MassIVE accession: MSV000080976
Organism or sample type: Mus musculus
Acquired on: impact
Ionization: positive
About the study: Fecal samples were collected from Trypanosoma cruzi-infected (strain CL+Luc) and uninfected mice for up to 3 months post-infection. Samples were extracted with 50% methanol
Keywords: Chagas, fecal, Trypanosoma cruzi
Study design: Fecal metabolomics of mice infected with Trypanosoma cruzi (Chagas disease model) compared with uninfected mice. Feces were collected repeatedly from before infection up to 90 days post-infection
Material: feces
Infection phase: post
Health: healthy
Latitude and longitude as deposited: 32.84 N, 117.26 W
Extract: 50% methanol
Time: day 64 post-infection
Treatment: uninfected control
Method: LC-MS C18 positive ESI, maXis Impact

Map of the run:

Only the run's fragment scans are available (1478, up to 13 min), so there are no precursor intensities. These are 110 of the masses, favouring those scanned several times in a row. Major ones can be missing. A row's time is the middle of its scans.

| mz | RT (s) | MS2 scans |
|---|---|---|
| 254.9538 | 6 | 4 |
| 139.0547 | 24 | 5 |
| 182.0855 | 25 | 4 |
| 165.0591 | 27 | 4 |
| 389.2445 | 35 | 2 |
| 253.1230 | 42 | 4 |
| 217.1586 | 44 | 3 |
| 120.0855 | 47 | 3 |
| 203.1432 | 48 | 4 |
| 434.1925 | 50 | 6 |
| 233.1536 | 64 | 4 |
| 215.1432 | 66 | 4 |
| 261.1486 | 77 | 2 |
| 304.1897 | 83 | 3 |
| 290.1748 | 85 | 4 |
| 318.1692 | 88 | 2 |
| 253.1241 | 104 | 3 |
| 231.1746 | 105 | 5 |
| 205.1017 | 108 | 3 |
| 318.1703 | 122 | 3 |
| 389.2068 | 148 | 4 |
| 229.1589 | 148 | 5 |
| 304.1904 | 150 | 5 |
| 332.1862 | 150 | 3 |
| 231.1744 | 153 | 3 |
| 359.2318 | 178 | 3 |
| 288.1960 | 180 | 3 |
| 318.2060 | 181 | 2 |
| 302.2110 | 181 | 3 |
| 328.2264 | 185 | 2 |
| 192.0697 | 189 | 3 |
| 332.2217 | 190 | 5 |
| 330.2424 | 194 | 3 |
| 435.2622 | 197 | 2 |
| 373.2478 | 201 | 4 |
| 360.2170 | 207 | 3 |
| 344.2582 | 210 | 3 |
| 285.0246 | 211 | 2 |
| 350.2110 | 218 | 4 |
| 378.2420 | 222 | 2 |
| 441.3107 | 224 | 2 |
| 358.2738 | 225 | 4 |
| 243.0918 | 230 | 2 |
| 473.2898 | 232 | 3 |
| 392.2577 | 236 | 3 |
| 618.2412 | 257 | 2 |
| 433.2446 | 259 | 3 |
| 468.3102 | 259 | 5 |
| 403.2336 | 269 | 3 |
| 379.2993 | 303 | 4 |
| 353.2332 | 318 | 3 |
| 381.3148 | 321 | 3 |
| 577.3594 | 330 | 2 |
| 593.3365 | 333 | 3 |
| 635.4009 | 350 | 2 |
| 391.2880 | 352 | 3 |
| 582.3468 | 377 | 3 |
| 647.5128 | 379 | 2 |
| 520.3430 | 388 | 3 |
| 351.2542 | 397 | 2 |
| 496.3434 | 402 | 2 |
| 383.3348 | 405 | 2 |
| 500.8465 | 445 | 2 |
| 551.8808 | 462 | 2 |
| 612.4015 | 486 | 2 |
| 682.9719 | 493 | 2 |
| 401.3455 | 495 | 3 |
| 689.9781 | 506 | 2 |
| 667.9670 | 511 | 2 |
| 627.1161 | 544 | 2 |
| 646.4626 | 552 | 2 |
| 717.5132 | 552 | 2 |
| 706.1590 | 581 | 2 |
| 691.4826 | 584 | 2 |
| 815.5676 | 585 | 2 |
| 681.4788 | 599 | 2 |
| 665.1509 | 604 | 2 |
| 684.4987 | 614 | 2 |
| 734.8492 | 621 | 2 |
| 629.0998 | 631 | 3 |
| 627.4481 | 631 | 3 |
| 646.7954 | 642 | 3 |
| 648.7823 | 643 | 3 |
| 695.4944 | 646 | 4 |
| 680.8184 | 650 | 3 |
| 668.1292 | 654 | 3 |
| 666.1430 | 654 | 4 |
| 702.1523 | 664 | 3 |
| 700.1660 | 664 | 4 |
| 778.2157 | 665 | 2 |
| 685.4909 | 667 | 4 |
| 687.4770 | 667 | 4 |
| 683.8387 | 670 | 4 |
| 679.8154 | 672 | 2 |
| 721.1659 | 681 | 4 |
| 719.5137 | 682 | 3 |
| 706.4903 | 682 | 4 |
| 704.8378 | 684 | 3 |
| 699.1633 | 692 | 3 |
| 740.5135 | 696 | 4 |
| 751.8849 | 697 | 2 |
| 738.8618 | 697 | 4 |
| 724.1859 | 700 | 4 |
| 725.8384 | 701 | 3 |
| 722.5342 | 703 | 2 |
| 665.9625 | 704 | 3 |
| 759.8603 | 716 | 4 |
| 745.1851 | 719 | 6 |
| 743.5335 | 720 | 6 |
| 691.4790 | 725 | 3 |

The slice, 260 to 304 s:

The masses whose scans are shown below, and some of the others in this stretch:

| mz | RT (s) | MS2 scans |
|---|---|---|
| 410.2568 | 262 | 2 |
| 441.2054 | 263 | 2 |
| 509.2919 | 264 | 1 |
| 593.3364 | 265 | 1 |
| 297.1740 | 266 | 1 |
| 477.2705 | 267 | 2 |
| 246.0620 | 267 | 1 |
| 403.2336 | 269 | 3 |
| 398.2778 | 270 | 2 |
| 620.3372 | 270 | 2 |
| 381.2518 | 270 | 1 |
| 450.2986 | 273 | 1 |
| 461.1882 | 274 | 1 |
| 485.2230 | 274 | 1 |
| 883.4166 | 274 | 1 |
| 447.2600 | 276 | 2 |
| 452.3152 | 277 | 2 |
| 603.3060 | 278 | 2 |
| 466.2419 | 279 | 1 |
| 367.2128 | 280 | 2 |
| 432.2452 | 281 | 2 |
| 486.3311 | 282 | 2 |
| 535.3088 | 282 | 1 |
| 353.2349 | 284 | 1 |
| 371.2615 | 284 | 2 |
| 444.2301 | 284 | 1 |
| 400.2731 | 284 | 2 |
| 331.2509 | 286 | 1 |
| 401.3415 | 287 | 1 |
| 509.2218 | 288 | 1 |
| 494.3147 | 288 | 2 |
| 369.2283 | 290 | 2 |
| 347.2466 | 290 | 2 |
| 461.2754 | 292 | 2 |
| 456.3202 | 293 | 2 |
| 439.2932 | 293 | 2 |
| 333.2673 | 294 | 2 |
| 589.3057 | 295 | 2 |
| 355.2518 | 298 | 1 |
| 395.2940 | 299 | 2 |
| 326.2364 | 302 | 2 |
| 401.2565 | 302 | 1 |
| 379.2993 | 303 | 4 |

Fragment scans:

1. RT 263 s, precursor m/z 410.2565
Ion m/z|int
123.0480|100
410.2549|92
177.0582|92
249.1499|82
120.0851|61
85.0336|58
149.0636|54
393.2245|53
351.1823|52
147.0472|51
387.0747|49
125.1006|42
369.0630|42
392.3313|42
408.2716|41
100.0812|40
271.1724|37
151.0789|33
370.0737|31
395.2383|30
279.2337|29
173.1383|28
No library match. No confident formula. Losses from the precursor: C3H9N to 351.1823.

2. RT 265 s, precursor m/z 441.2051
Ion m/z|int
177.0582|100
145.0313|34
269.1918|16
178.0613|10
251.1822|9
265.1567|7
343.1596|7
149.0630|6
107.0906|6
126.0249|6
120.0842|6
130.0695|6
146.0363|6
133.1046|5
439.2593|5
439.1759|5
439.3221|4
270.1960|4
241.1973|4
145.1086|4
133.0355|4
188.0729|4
[M+H]+ of C24H28N2O6; probably Diferuloyl putrescine, COc1cc(C=CC(=O)NCCCCNC(=O)C=Cc2ccc(O)c(OC)c2)ccc1O or a near isomer. Class: Cinnamic acids and derivatives.
Structure candidates for C24H28N2O6 [M+H]+, most likely first:
- 45% Diferuloyl putrescine, COc1cc(C=CC(=O)NCCCCNC(=O)C=Cc2ccc(O)c(OC)c2)ccc1O
- 8% COc1cc(C=CC(=O)N(CCCCN)C(=O)C=Cc2ccc(O)c(OC)c2)ccc1O
- 6% COc1ccc(C=CC(=O)NCCCCNC(=O)C=Cc2ccc(OC)c(O)c2)cc1O
- 41% none of these
Peaks:
- 269.1918 C19H25O+ loss of C5H4N2O5
- 265.1567 C14H21N2O3+ loss of C10H8O3
- 251.1822 C19H23+ loss of C5H6N2O6
- 241.1973 C18H25+

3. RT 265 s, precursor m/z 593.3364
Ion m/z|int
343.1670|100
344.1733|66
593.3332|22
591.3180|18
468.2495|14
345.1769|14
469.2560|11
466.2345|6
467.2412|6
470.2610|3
C33H45N4O6+; most likely C33H44N4O6 as [M+H]+. No structure assigned. Class: Tetrapyrroles and derivatives.
Structure candidates for C33H44N4O6 [M+H]+, most likely first:
- 12% CCC1=C(C)C(=O)NC1CC1=NC(=Cc2[nH]c(CC3NC(=O)C(CC)C3C)c(C)c2CCC(=O)O)C(CCC(=O)O)=C1C (in silico)
- 4% CCC=C(C)C(Cc1[nH]c(C=C2N=C(CC3NC(=O)C(C)=C3CC)C(C)=C2CCC(=O)O)c(CCC(=O)O)c1C)NC=O
- 84% none of these
Peaks:
- 593.3332 C33H45N4O6+ (precursor)
- 468.2495 C26H34N3O5+ loss of C7H11NO
- 466.2345 C26H32N3O5+ loss of C7H13NO
- 343.1670 C19H23N2O4+

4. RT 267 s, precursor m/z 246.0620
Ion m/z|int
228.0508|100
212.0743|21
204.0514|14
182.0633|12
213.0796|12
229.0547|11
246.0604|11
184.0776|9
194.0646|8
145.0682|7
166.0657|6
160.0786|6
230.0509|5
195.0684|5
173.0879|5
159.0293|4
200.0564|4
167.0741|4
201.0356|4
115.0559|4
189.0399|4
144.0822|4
Tentative composition C13H12NO2S+. A better scan would help confirm this.
Peaks:
- 246.0604 C13H12NO2S+ (precursor)
- 228.0508 C13H10NOS+ loss of H2O
- 184.0776 C12H10NO+ loss of CH2OS
- 166.0657 C12H8N+ loss of CH4O2S

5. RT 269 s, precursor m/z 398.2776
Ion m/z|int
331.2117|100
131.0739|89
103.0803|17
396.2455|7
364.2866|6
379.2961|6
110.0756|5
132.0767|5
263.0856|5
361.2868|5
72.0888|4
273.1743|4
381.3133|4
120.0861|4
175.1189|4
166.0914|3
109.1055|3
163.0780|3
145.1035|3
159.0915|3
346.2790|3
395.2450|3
Tentative composition C18H40NO8+. This ion alone may not settle the call.
Peaks:
- 331.2117 C17H31O6+

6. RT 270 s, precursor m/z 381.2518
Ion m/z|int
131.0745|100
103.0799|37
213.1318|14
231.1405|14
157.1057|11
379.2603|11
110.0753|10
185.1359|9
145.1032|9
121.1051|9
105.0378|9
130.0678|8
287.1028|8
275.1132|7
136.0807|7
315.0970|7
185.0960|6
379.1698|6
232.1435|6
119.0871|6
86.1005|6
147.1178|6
Tentative composition C18H37O8+. This ion alone may not settle the call. Much of the strong signal is not assigned to this ion.

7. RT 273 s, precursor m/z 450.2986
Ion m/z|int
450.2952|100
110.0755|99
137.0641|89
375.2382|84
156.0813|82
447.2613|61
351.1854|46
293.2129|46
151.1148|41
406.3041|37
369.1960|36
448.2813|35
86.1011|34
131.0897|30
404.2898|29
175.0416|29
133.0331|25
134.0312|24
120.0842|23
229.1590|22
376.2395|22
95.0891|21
Tentative composition C24H40N3O5+. A better scan would help confirm this. Much of the strong signal is not assigned to this ion.

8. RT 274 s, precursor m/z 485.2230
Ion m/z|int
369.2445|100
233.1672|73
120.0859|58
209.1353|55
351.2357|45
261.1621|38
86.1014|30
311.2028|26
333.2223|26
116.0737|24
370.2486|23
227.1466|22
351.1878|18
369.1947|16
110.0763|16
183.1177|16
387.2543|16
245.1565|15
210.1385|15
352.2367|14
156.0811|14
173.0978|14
Composition C24H37O8S+; not identified further. A better scan would help confirm this.

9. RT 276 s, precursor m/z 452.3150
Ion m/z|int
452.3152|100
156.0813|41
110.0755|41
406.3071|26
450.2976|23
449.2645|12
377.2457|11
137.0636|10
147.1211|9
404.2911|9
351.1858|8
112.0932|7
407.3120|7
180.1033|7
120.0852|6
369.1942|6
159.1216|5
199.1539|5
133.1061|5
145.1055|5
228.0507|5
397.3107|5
Tentative composition C24H42N3O5+.

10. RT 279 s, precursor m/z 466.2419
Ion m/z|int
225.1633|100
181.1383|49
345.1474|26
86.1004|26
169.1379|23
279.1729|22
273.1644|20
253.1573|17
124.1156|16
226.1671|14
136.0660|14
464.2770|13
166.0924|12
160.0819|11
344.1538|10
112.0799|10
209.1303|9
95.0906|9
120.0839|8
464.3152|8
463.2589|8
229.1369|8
Tentative composition C23H36N3O5S+. A better scan would help confirm this.
Peaks:
- 225.1633 C17H21+
- 209.1303 C11H17N2O2+
- 120.0839 C5H14NS+

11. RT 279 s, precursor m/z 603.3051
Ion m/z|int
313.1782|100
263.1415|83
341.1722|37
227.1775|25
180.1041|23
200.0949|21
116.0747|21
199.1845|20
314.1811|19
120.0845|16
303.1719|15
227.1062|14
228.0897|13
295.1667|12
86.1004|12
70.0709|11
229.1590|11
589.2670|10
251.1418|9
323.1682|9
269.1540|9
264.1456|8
Tentative composition C30H43N4O9+.
Peaks:
- 341.1722 C16H25N2O6+
- 323.1682 C21H23O3+
- 313.1782 C15H25N2O5+
- 303.1719 C17H23N2O3+
- 295.1667 C15H23N2O4+
- 269.1540 C18H21O2+
- 263.1415 C14H19N2O3+
- 251.1418 C13H19N2O3+
- 229.1590 C16H21O+
- 228.0897 C10H14NO5+
- 227.1775 C12H23N2O2+
- 180.1041 C10H14NO2+

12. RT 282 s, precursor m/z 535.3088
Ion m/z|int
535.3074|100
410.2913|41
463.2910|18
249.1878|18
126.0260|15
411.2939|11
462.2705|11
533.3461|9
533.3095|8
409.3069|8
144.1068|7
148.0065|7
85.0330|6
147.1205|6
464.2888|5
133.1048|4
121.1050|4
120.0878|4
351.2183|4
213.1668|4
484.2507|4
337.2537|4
Tentative composition C25H47N2O8S+.
Structure candidates for C25H46N2O8S [M+H]+, most likely first:
- 22% C[N+](C)(C)CC(CC(=O)[O-])OC(=O)CCCCCCCC=CCCCCCC(=O)NCCS(=O)(=O)O (in silico)
- 78% none of these
Peaks:
- 535.3074 C25H47N2O8S+ (precursor)
- 410.2913 C23H40NO5+ loss of C2H7NO3S
- 409.3069 C23H41N2O4+ loss of C2H6O4S
- 351.2183 C20H31O5+
- 148.0065 C4H6NO3S+
- 147.1205 C8H19S+
- 133.1048 C7H17S+

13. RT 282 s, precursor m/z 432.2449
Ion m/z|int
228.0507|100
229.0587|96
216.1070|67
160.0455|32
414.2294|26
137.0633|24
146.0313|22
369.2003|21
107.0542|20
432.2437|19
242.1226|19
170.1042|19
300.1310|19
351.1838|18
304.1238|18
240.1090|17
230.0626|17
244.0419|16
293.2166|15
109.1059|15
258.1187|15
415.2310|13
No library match. No confident formula.

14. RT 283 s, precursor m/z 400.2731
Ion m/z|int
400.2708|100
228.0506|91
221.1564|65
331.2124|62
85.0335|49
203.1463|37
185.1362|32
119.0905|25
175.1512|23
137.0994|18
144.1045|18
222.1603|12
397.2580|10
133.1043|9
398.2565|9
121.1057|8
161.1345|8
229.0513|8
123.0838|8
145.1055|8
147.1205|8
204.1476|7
Composition C21H38NO6+; not identified further. Much of the strong signal is not assigned to this ion.

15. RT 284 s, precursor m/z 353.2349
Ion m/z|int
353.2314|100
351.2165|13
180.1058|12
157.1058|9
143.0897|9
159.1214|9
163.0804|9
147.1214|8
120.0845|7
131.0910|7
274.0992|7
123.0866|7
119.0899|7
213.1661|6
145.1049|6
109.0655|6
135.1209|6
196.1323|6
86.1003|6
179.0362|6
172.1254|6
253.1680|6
Tentative composition C20H33O5+.

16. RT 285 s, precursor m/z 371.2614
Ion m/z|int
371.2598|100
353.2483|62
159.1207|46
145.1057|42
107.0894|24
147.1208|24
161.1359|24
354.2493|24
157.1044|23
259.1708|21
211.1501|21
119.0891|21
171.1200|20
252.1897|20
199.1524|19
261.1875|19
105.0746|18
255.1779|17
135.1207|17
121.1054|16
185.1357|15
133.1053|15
Composition C24H35O3+; not identified further. A better scan would help confirm this. Much of the strong signal is not assigned to this ion.

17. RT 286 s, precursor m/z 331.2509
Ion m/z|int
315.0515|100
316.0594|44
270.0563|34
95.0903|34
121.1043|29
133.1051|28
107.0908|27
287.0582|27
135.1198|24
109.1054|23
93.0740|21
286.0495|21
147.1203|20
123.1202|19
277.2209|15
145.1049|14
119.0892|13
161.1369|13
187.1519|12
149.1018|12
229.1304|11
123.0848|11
Tentative composition C18H35O5+. A better scan would help confirm this. Much of the strong signal is not assigned to this ion.

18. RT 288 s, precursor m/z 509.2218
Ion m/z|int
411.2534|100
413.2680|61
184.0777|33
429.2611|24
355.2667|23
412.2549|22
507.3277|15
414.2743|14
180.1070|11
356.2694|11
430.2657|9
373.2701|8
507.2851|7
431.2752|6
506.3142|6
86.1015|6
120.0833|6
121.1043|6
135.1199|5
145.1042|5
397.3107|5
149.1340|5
C24H38NaO8S+; most likely C24H38O8S as [M+Na]+. No structure assigned. Class: Steroids and steroid derivatives. A better scan would help confirm this.
Structure candidates for C24H38O8S [M+Na]+, most likely first:
- 10% CC(CCC(=O)O)C1CCC2C3C(O)CC4CC(OS(=O)(=O)O)CCC4(C)C3CC(=O)C12C (in silico)
- 10% CC(CCC(=O)O)C1CCC2C3C(OS(=O)(=O)O)CC4CC(=O)CCC4(C)C3CC(O)C12C
- 80% none of these
Peaks:
- 429.2611 C24H38NaO5+ loss of SO3
- 413.2680 C24H38NaO4+ loss of O4S
- 411.2534 C24H36NaO4+ loss of H2O4S
- 373.2701 C22H38NaO3+ loss of C2O5S
- 149.1340 C11H17+
- 145.1042 C8H17S+

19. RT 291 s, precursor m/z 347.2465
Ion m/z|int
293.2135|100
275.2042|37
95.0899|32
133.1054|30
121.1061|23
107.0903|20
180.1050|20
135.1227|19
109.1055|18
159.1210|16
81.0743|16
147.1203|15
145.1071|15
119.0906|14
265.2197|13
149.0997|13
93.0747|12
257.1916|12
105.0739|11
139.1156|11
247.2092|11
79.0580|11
Composition C18H35O6+; not identified further. A better scan would help confirm this. Much of the strong signal is not assigned to this ion.

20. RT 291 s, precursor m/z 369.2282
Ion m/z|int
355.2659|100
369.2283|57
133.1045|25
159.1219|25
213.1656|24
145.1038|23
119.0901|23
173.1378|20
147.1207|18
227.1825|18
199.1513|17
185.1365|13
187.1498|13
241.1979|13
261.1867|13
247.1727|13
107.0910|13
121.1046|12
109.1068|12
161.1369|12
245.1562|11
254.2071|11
Tentative composition C18H34NaO6+. This ion alone may not settle the call. Much of the strong signal is not assigned to this ion.

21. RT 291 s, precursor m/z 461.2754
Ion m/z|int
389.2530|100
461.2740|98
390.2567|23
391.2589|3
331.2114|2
C21H42NaO9+; most likely C21H42O9 as [M+Na]+. No structure assigned.
Structure candidates for C21H42O9 [M+Na]+, most likely first:
- 24% CC(O)COC(C)COC(C)COC(C)COC(C)COC(C)COCCC(=O)O
- 11% CC(O)COC(C)COC(C)COC(C)COC(C)COC(C)COC(C)C(=O)O (in silico)
- 65% none of these

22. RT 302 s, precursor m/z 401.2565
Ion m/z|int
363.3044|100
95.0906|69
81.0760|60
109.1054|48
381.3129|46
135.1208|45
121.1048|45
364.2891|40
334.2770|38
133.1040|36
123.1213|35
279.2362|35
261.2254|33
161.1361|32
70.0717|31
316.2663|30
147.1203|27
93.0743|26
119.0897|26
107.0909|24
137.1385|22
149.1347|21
Tentative composition C21H37O7+. Much of the strong signal is not assigned to this ion.

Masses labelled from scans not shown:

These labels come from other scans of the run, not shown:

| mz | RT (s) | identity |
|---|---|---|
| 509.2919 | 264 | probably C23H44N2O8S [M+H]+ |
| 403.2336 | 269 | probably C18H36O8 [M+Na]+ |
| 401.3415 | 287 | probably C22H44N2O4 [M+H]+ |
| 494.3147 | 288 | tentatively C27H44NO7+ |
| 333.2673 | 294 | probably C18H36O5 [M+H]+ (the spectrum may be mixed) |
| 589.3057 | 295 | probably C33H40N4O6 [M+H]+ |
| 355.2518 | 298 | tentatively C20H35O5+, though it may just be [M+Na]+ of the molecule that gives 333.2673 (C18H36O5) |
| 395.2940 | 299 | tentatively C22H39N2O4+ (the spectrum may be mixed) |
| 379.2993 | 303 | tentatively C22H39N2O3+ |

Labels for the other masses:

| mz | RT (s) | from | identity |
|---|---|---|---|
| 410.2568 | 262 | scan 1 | unknown |
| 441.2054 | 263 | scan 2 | likely Diferuloyl putrescine or an isomer, C24H28N2O6 [M+H]+ |
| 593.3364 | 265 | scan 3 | probably C33H44N4O6 [M+H]+ |
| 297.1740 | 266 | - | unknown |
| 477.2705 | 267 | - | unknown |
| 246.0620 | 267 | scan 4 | tentatively C13H12NO2S+ |
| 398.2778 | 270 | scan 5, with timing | probably [M+NH4]+ of the molecule that gives 403.2336 (C18H36O8) |
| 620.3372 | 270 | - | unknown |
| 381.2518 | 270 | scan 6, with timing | probably [M+H]+ of the molecule that gives 403.2336 (C18H36O8) |
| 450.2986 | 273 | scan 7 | tentatively C24H40N3O5+ (the spectrum may be mixed) |
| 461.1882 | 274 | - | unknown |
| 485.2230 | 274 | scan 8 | probably C24H37O8S+ |
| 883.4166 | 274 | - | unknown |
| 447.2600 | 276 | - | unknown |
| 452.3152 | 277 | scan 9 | tentatively C24H42N3O5+ |
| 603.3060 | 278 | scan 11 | tentatively C30H43N4O9+ |
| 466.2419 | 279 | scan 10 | tentatively C23H36N3O5S+ |
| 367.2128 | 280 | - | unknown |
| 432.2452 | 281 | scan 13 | unknown |
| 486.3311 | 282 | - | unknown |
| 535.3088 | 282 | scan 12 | tentatively C25H47N2O8S+ |
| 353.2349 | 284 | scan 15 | tentatively C20H33O5+ |
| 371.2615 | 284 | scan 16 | probably C24H35O3+ (the spectrum may be mixed) |
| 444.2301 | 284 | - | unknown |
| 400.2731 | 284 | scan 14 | probably C21H38NO6+ (the spectrum may be mixed) |
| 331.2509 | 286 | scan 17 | tentatively C18H35O5+ (the spectrum may be mixed) |
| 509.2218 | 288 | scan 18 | probably C24H38O8S [M+Na]+ |
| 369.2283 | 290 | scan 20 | tentatively C18H34NaO6+ (the spectrum may be mixed) |
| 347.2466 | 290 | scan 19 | probably C18H35O6+ (the spectrum may be mixed) |
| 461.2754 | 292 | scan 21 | probably C21H42O9 [M+Na]+ |
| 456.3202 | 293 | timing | probably [M+NH4]+ of the molecule that gives 461.2754 (C21H42O9) |
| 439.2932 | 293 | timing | probably [M+H]+ of the molecule that gives 461.2754 (C21H42O9) |
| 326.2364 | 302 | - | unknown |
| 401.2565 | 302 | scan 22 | tentatively C21H37O7+ (the spectrum may be mixed) |

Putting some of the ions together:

- At 269 s, 3 masses probably come from one molecule, C18H36O8: 403.2336 [M+Na]+, 381.2518 [M+H]+ and 398.2778 [M+NH4]+.
- At 292 s, 3 masses probably come from one molecule, C21H42O9: 461.2754 [M+Na]+, 439.2932 [M+H]+ and 456.3202 [M+NH4]+.